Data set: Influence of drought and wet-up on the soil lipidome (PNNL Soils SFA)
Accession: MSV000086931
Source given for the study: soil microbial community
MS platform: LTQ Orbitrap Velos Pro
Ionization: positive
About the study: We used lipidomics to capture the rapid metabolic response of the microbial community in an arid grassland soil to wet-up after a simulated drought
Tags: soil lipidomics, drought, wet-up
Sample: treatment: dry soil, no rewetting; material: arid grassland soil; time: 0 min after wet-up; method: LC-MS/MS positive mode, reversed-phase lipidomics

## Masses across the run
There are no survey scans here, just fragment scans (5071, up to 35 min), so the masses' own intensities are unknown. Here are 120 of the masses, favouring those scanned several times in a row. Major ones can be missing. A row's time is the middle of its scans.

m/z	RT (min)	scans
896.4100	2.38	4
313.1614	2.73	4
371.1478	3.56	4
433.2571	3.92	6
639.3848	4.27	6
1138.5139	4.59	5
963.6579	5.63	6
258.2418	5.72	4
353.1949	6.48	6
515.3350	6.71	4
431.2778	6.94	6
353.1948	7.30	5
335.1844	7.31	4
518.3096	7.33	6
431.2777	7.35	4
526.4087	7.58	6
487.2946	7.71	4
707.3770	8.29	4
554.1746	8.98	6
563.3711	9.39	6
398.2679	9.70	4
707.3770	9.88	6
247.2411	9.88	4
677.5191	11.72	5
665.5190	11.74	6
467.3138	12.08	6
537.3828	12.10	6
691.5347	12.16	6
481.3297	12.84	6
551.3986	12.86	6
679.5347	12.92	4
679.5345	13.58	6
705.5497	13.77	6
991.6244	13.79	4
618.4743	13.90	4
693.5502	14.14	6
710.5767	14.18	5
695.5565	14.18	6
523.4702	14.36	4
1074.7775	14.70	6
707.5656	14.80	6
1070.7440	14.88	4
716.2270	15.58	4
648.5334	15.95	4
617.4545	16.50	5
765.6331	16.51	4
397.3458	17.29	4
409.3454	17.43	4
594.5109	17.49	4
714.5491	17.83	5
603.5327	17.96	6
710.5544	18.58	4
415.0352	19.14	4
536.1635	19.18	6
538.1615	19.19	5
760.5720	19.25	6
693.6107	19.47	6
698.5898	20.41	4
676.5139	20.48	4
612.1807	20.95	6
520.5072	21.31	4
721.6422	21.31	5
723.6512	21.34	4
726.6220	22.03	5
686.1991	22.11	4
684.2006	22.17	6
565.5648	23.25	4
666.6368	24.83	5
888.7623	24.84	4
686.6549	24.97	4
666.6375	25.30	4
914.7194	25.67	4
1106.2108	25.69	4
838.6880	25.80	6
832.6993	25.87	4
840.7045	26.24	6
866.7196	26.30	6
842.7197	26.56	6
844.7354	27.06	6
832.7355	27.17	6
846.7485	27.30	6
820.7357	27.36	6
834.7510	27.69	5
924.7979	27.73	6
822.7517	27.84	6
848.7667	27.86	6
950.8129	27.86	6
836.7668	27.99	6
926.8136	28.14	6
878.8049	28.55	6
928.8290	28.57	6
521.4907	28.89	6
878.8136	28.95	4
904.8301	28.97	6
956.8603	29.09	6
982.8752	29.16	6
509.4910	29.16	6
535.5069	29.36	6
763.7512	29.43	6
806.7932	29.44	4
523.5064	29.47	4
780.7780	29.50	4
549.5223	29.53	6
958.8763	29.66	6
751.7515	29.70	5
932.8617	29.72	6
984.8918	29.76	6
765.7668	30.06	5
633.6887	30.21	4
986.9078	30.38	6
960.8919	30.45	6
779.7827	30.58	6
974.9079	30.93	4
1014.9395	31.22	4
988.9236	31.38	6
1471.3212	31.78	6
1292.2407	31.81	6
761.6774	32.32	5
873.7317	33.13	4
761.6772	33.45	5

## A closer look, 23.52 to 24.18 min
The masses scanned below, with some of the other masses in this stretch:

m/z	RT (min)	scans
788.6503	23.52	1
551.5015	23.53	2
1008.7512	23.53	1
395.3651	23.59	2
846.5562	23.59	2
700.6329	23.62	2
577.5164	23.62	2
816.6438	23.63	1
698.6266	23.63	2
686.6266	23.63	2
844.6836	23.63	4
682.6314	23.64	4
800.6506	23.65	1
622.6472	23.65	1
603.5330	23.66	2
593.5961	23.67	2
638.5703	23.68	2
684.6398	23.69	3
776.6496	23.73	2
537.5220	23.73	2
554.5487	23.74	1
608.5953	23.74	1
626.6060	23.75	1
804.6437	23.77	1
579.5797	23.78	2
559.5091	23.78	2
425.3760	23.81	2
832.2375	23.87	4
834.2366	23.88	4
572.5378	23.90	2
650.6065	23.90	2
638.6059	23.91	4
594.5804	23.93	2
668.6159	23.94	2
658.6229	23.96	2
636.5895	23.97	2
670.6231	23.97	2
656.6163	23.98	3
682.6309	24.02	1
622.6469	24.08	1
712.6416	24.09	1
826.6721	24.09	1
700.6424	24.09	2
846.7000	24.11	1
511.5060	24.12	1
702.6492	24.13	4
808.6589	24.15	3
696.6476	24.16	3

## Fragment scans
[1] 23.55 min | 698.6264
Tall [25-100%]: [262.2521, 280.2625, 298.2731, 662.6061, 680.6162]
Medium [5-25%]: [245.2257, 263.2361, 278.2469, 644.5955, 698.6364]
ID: Ion C42H84NO6+, likely [M+H]+ of C42H83NO6; structure open. Likely class: Sphingolipids.
Peak formulas, by exact mass:
680.6162 C42H82NO5+ (H2O lost)
662.6061 C42H80NO4+ (2 H2O lost)
644.5955 C42H78NO3+ (3 H2O lost)
298.2731 C18H36NO2+
280.2625 C18H34NO+
278.2469 C18H32NO+
263.2361 C18H31O+
262.2521 C18H32N+
245.2257 C18H29+

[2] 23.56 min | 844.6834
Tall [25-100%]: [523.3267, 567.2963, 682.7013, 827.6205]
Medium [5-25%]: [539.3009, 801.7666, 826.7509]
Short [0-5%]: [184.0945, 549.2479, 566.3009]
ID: Composition C48H94NO10+; not identified further. This scan alone may not settle the call. Much of the strong signal is not assigned to this ion.

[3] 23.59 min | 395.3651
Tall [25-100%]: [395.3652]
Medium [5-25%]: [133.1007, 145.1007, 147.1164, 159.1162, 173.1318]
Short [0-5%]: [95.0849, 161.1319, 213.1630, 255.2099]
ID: Ion formula probably C29H47+. Likely class: Steroids and steroid derivatives.
Possible structures (probability):
19% Ikshusterol, CCC(CCC(C)C1CCC2C3C(O)C=C4CC(O)CCC4(C)C3CCC12C)C(C)C as [M+H-2H2O]+
4% Stigmast-4-ene-3,6-diol, CCC(CCC(C)C1CCC2C3CC(O)C4=CC(O)CCC4(C)C3CCC12C)C(C)C as [M+H-2H2O]+
4% CCC(CCC(C)C1CCC2C3C=CC4=CC=CCC4(C)C3CCC12C)C(C)C as [M+H]+
73% none of these
Peak formulas, by exact mass:
395.3652 precursor
255.2099 C19H27+ (C10H20 lost)
213.1630 C16H21+ (C13H26 lost)
173.1318 C13H17+
161.1319 C12H17+
159.1162 C12H15+
147.1164 C11H15+
145.1007 C11H13+
133.1007 C10H13+
95.0849 C7H11+

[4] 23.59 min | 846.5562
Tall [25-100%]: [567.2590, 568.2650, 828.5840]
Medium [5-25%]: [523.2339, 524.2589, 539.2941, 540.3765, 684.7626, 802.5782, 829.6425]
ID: Ion formula probably C53H73N4O5+. The selected precursor is its M+1 isotope peak.

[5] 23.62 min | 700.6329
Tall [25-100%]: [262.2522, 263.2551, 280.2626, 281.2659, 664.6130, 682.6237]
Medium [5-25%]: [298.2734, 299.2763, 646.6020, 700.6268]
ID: Ion formula probably C42H84NO6+. The selected precursor is its M+2 isotope peak.

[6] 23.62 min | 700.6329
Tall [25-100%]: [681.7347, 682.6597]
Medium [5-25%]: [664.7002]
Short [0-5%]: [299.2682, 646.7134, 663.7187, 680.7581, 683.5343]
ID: Composition C42H84NO6+; not identified further. The selected precursor is its M+2 isotope peak.

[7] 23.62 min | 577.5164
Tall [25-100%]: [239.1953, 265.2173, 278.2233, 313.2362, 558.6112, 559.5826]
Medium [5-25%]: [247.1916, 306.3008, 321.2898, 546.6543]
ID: Composition C37H69O4+; not identified further. This scan alone may not settle the call.

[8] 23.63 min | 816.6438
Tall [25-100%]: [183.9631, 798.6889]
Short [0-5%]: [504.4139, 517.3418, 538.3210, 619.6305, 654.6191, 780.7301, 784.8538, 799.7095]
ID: Ion C46H91NO8P+, likely [M+H]+ of C46H90NO8P; structure open. Likely class: Glycerophospholipids. This scan alone may not settle the call.
Peak formulas, by exact mass:
183.9631 C2H3NO7P+

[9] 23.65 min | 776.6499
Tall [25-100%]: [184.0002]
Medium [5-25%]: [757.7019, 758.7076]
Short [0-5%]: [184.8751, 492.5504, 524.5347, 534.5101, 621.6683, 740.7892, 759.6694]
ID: A weak lead: PC O-36:0, C44H90NO7P, [M+H]+.
Peak formulas, by exact mass:
184.0002 C3H7NO6P+

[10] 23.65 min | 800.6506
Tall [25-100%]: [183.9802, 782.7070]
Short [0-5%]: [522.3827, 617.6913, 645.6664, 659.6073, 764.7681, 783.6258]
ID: Ion formula probably C46H91NO7P+. This scan alone may not settle the call.

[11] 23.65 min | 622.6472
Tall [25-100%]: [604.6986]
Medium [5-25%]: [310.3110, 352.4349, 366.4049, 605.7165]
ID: Reads as inorganic or metal-containing ion. This scan alone may not settle the call.

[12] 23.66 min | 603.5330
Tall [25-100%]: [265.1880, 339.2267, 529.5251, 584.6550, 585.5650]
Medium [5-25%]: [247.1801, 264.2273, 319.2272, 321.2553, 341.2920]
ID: Ion formula probably C39H71O4+.

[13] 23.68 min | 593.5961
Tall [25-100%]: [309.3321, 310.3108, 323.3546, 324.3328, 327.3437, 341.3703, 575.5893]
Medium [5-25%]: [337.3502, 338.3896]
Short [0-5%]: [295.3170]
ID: Ion formula probably C38H77N2O2+.

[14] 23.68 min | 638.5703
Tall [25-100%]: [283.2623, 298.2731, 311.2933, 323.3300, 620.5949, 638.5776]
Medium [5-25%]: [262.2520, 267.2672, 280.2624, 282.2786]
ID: Ion formula probably C39H76NO5+.
Peak formulas, by exact mass:
323.3300 C22H43O+
311.2933 C20H39O2+
298.2731 C18H36NO2+
283.2623 C18H35O2+
282.2786 C18H36NO+
280.2624 C18H34NO+
267.2672 C18H35O+
262.2520 C18H32N+

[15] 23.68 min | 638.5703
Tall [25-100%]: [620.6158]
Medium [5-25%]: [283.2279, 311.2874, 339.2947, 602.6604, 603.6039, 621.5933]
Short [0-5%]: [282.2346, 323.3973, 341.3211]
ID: Ion formula probably C39H76NO5+. Much of the strong signal is not assigned to this ion.

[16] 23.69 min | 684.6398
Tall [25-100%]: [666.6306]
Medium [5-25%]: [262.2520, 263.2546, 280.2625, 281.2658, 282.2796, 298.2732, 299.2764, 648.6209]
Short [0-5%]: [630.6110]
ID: Ion formula probably C42H84NO5+. The selected precursor is its M+2 isotope peak.

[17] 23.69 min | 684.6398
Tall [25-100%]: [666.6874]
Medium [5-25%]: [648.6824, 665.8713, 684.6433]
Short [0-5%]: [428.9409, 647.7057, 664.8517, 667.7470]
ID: Reads as inorganic or metal-containing ion. This scan alone may not settle the call.

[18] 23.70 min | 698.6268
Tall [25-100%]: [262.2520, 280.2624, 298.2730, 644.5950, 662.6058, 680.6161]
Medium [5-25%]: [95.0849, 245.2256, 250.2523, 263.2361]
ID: Ion C42H84NO6+, likely [M+H]+ of C42H83NO6; structure open. Likely class: Sphingolipids.
Peak formulas, by exact mass:
680.6161 C42H82NO5+ (H2O lost)
662.6058 C42H80NO4+ (2 H2O lost)
644.5950 C42H78NO3+ (3 H2O lost)
298.2730 C18H36NO2+
280.2624 C18H34NO+
263.2361 C18H31O+
262.2520 C18H32N+
250.2523 C17H32N+
245.2256 C18H29+
95.0849 C7H11+

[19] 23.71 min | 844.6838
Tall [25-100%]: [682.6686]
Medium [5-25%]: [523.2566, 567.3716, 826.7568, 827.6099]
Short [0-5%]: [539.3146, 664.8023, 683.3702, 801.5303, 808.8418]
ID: A weak lead: HexCer 42:1;O4, C48H93NO10, [M+H]+.
Peak formulas, by exact mass:
682.6686 C43H88NO4+ (C5H6O6 lost)

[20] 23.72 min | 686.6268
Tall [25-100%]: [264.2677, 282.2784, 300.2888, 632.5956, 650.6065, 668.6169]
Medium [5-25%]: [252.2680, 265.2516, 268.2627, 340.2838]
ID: A weak lead: Cer 41:0;O5, C41H83NO6, [M+H]+.
Peak formulas, by exact mass:
668.6169 C41H82NO5+ (H2O lost)
650.6065 C41H80NO4+ (2 H2O lost)
632.5956 C41H78NO3+ (3 H2O lost)
340.2838 C20H38NO3+
300.2888 C18H38NO2+
282.2784 C18H36NO+
268.2627 C17H34NO+
265.2516 C18H33O+
264.2677 C18H34N+
252.2680 C17H34N+

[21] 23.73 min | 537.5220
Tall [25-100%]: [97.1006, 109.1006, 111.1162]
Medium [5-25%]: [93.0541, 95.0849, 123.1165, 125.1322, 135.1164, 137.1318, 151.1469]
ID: Ion C35H69O3+, likely [M+H]+ of C35H68O3; structure open.
Peak formulas, by exact mass:
151.1469 C11H19+
137.1318 C10H17+
135.1164 C10H15+
125.1322 C9H17+
123.1165 C9H15+
111.1162 C8H15+
109.1006 C8H13+
97.1006 C7H13+
95.0849 C7H11+
93.0541 C3H9O3+

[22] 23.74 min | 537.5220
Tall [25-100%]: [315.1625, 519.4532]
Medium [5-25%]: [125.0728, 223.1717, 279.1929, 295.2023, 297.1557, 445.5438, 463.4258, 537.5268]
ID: Ion formula probably C35H69O3+. This scan alone may not settle the call. Much of the strong signal is not assigned to this ion.

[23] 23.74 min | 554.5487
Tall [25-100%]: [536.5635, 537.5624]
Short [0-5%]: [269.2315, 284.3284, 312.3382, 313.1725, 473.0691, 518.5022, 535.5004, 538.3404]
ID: Ion formula probably C35H72NO3+. Another ion of the same compound would help confirm this. Much of the strong signal is not assigned to this ion.

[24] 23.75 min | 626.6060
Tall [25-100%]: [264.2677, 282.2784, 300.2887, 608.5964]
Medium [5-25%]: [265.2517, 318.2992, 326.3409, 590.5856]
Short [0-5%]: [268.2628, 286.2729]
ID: A weak lead: Cer 39:0;O3, C39H79NO4, [M+H]+.
Peak formulas, by exact mass:
608.5964 C39H78NO3+ (H2O lost)
590.5856 C39H76NO2+ (2 H2O lost)
326.3409 C21H44NO+
318.2992 C18H40NO3+
300.2887 C18H38NO2+
286.2729 C17H36NO2+
282.2784 C18H36NO+
268.2628 C17H34NO+
265.2517 C18H33O+
264.2677 C18H34N+

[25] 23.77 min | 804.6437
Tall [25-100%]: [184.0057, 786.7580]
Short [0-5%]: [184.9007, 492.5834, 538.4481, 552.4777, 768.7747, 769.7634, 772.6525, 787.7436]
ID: Ion formula probably C45H91NO8P+. This scan alone may not settle the call.

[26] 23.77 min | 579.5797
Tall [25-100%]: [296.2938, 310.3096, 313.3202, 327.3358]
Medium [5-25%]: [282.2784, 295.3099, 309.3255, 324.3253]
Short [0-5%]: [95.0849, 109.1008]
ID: [M+H]+ of C37H74N2O2; probably N-[2-(heptadecanoylamino)ethyl]octadecanamide, CCCCCCCCCCCCCCCCCC(=O)NCCNC(=O)CCCCCCCCCCCCCCCC or a near isomer. Likely class: Fatty Acyls.
Peak formulas, by exact mass:
327.3358 C20H43N2O+
324.3253 C21H42NO+
313.3202 C19H41N2O+
310.3096 C20H40NO+
309.3255 C20H41N2+
296.2938 C19H38NO+
295.3099 C19H39N2+
282.2784 C18H36NO+

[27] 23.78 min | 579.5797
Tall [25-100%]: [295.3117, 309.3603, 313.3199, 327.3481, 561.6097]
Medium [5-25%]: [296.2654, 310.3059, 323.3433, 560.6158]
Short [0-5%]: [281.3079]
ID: Ion formula probably C37H75N2O2+.

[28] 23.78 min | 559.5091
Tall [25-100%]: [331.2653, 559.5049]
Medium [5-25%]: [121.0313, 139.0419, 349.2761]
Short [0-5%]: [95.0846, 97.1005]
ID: Tentative formulas, best first: C34H71O3S+ 0.42. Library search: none.

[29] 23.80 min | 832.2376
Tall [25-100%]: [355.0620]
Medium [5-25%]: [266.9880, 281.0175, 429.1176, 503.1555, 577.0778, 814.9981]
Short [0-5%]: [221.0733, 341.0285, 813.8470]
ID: Reads as siloxane background ion. This scan alone may not settle the call.

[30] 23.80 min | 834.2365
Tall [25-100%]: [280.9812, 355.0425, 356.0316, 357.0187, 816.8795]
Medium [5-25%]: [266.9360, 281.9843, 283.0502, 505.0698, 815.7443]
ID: Reads as siloxane background ion. This scan alone may not settle the call.

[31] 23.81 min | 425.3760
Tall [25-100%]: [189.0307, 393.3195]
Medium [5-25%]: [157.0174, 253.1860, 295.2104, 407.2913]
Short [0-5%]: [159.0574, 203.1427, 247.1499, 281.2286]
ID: Composition C30H49O+; not identified further. This scan alone may not settle the call. Much of the strong signal is not assigned to this ion.

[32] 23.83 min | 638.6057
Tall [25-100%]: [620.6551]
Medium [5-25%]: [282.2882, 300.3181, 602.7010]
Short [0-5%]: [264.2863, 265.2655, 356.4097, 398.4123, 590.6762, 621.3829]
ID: Ion formula probably C40H80NO4+. Much of the strong signal is not assigned to this ion.

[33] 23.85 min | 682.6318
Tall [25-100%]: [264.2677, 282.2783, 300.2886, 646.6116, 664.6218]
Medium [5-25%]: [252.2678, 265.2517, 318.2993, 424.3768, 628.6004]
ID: A weak lead: Cer 42:1;O4, C42H83NO5, [M+H]+.
Peak formulas, by exact mass:
664.6218 C42H82NO4+ (H2O lost)
646.6116 C42H80NO3+ (2 H2O lost)
628.6004 C42H78NO2+ (3 H2O lost)
424.3768 C26H50NO3+
318.2993 C18H40NO3+
300.2886 C18H38NO2+
282.2783 C18H36NO+
265.2517 C18H33O+
264.2677 C18H34N+
252.2678 C17H34N+

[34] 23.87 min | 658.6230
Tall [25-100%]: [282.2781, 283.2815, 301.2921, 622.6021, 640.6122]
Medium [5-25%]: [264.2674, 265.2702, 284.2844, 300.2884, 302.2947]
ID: Composition C40H82NO5+; not identified further. The selected precursor is its M+2 isotope peak.

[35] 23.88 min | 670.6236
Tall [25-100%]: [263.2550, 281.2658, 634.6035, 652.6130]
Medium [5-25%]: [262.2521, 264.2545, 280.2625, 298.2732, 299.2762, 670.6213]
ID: Composition C41H82NO5+; not identified further. The selected precursor is its M+2 isotope peak.

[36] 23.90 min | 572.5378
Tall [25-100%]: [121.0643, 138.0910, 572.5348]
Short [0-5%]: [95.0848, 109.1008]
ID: [M+H]+ of C38H69NO2; probably N-[2-(4-hydroxyphenyl)ethyl]triacontanamide, CCCCCCCCCCCCCCCCCCCCCCCCCCCCCC(=O)NCCc1ccc(O)cc1 or a near isomer. Likely class: Phenols.
Possible structures for C38H69NO2 [M+H]+ (probability):
21% N-[2-(4-hydroxyphenyl)ethyl]triacontanamide, CCCCCCCCCCCCCCCCCCCCCCCCCCCCCC(=O)NCCc1ccc(O)cc1
79% none of these
Peak formulas, by exact mass:
572.5348 precursor
138.0910 C8H12NO+
121.0643 C8H9O+

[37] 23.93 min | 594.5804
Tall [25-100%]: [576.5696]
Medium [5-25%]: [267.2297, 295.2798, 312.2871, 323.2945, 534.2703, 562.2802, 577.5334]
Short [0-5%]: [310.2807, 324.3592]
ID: Ion formula probably C38H76NO3+. Likely class: Sphingolipids.
Peak formulas, by exact mass:
576.5696 C38H74NO2+ (H2O lost)
323.2945 C21H39O2+
267.2297 C17H31O2+

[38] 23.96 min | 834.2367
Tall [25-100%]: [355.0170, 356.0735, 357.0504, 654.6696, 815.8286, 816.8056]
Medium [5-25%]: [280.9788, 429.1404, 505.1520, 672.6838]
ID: Reads as siloxane background ion. This scan alone may not settle the call.

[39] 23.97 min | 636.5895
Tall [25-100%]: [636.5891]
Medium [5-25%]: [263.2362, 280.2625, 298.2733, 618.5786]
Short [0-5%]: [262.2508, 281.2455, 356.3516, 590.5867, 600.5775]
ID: Probably Cer 40:2;O3, C40H77NO4, as [M+H]+.
Peak formulas, by exact mass:
636.5891 precursor
618.5786 C40H76NO3+ (H2O lost)
590.5867 C39H76NO2+ (CH2O2 lost)
356.3516 C22H46NO2+
298.2733 C18H36NO2+
281.2455 C18H33O2+
280.2625 C18H34NO+
263.2362 C18H31O+
262.2508 C18H32N+

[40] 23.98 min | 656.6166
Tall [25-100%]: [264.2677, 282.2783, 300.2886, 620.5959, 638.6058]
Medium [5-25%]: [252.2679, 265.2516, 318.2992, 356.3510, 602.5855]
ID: A weak lead: Cer 40:0;O4, C40H81NO5, [M+H]+.
Peak formulas, by exact mass:
638.6058 C40H80NO4+ (H2O lost)
620.5959 C40H78NO3+ (2 H2O lost)
602.5855 C40H76NO2+ (3 H2O lost)
356.3510 C22H46NO2+
318.2992 C18H40NO3+
300.2886 C18H38NO2+
282.2783 C18H36NO+
265.2516 C18H33O+
264.2677 C18H34N+
252.2679 C17H34N+

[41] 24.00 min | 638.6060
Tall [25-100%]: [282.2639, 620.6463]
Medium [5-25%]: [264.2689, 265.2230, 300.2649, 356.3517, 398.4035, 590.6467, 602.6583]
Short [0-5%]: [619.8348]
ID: Ion formula probably C40H80NO4+. Much of the strong signal is not assigned to this ion.

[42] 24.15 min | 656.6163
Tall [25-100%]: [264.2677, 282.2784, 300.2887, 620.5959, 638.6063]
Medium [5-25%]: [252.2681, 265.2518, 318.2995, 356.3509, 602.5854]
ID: A weak lead: Cer 40:0;O4, C40H81NO5, [M+H]+.
Peak formulas, by exact mass:
638.6063 C40H80NO4+ (H2O lost)
620.5959 C40H78NO3+ (2 H2O lost)
602.5854 C40H76NO2+ (3 H2O lost)
356.3509 C22H46NO2+
318.2995 C18H40NO3+
300.2887 C18H38NO2+
282.2784 C18H36NO+
265.2518 C18H33O+
264.2677 C18H34N+
252.2681 C17H34N+

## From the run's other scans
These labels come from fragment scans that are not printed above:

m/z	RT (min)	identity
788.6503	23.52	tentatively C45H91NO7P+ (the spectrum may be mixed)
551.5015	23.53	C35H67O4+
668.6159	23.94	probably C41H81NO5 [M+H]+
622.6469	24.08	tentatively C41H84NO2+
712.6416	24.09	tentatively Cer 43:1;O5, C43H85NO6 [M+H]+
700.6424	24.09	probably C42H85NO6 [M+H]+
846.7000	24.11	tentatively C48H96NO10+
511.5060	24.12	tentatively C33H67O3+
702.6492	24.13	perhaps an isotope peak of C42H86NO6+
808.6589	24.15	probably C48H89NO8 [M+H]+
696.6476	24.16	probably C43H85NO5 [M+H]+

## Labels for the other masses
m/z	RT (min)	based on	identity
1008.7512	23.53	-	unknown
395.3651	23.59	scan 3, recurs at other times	tentatively C29H47+ (perhaps background, or a peak's tail)
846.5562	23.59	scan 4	perhaps an isotope peak of C53H73N4O5+
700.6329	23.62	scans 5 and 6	perhaps an isotope peak of C42H84NO6+
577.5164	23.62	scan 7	probably C37H69O4+
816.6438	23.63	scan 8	probably C46H90NO8P [M+H]+
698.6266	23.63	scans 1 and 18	probably C42H83NO6 [M+H]+
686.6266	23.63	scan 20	tentatively Cer 41:0;O5, C41H83NO6 [M+H]+
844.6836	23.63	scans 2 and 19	tentatively HexCer 42:1;O4, C48H93NO10 [M+H]+
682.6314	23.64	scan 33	tentatively Cer 42:1;O4, C42H83NO5 [M+H]+
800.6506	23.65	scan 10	tentatively C46H91NO7P+
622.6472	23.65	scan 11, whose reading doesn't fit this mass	unknown
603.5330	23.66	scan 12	tentatively C39H71O4+
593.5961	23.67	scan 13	tentatively C38H77N2O2+
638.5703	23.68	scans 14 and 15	tentatively C39H76NO5+
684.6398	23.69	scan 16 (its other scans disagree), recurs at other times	perhaps an isotope peak of C42H84NO5+ (perhaps background, or a peak's tail)
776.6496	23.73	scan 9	tentatively PC O-36:0, C44H90NO7P [M+H]+
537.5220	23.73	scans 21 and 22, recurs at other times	probably C35H68O3 [M+H]+ (perhaps background, or a peak's tail)
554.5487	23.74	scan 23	tentatively C35H72NO3+ (the spectrum may be mixed)
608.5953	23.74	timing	probably [M+H-H2O]+ of the molecule that gives 626.6060 (tentatively Cer 39:0;O3)
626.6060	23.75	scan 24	tentatively Cer 39:0;O3, C39H79NO4 [M+H]+
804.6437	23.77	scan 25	tentatively C45H91NO8P+
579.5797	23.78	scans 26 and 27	likely N-[2-(heptadecanoylamino)ethyl]octadecanamide or an isomer, C37H74N2O2 [M+H]+, usually a lab contaminant
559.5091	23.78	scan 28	unknown
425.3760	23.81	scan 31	probably C30H49O+ (the spectrum may be mixed)
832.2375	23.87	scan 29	probably a siloxane background ion
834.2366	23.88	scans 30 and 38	probably a siloxane background ion
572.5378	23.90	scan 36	likely N-[2-(4-hydroxyphenyl)ethyl]triacontanamide or an isomer, C38H69NO2 [M+H]+
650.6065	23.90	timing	probably [M+H-H2O]+ of the molecule that gives 668.6159 (C41H81NO5)
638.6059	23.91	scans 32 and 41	tentatively C40H80NO4+ (the spectrum may be mixed)
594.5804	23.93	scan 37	tentatively C38H76NO3+
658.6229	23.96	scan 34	perhaps an isotope peak of C40H82NO5+
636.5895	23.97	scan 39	likely Cer 40:2;O3, C40H77NO4 [M+H]+
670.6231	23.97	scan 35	perhaps an isotope peak of C41H82NO5+
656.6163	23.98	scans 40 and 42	tentatively Cer 40:0;O4, C40H81NO5 [M+H]+
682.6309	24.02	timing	probably [M+H-H2O]+ of the molecule that gives 700.6424 (C42H85NO6)
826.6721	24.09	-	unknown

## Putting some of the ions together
- At 23.75 min, 2 masses probably come from one molecule, tentatively Cer 39:0;O3 (C39H79NO4): 626.6060 [M+H]+ and 608.5953 [M+H-H2O]+.
- At 23.94 min, 2 masses probably come from one molecule, C41H81NO5: 668.6159 [M+H]+ and 650.6065 [M+H-H2O]+.
- At 24.09 min, 2 masses probably come from one molecule, C42H85NO6: 700.6424 [M+H]+ and 682.6309 [M+H-H2O]+.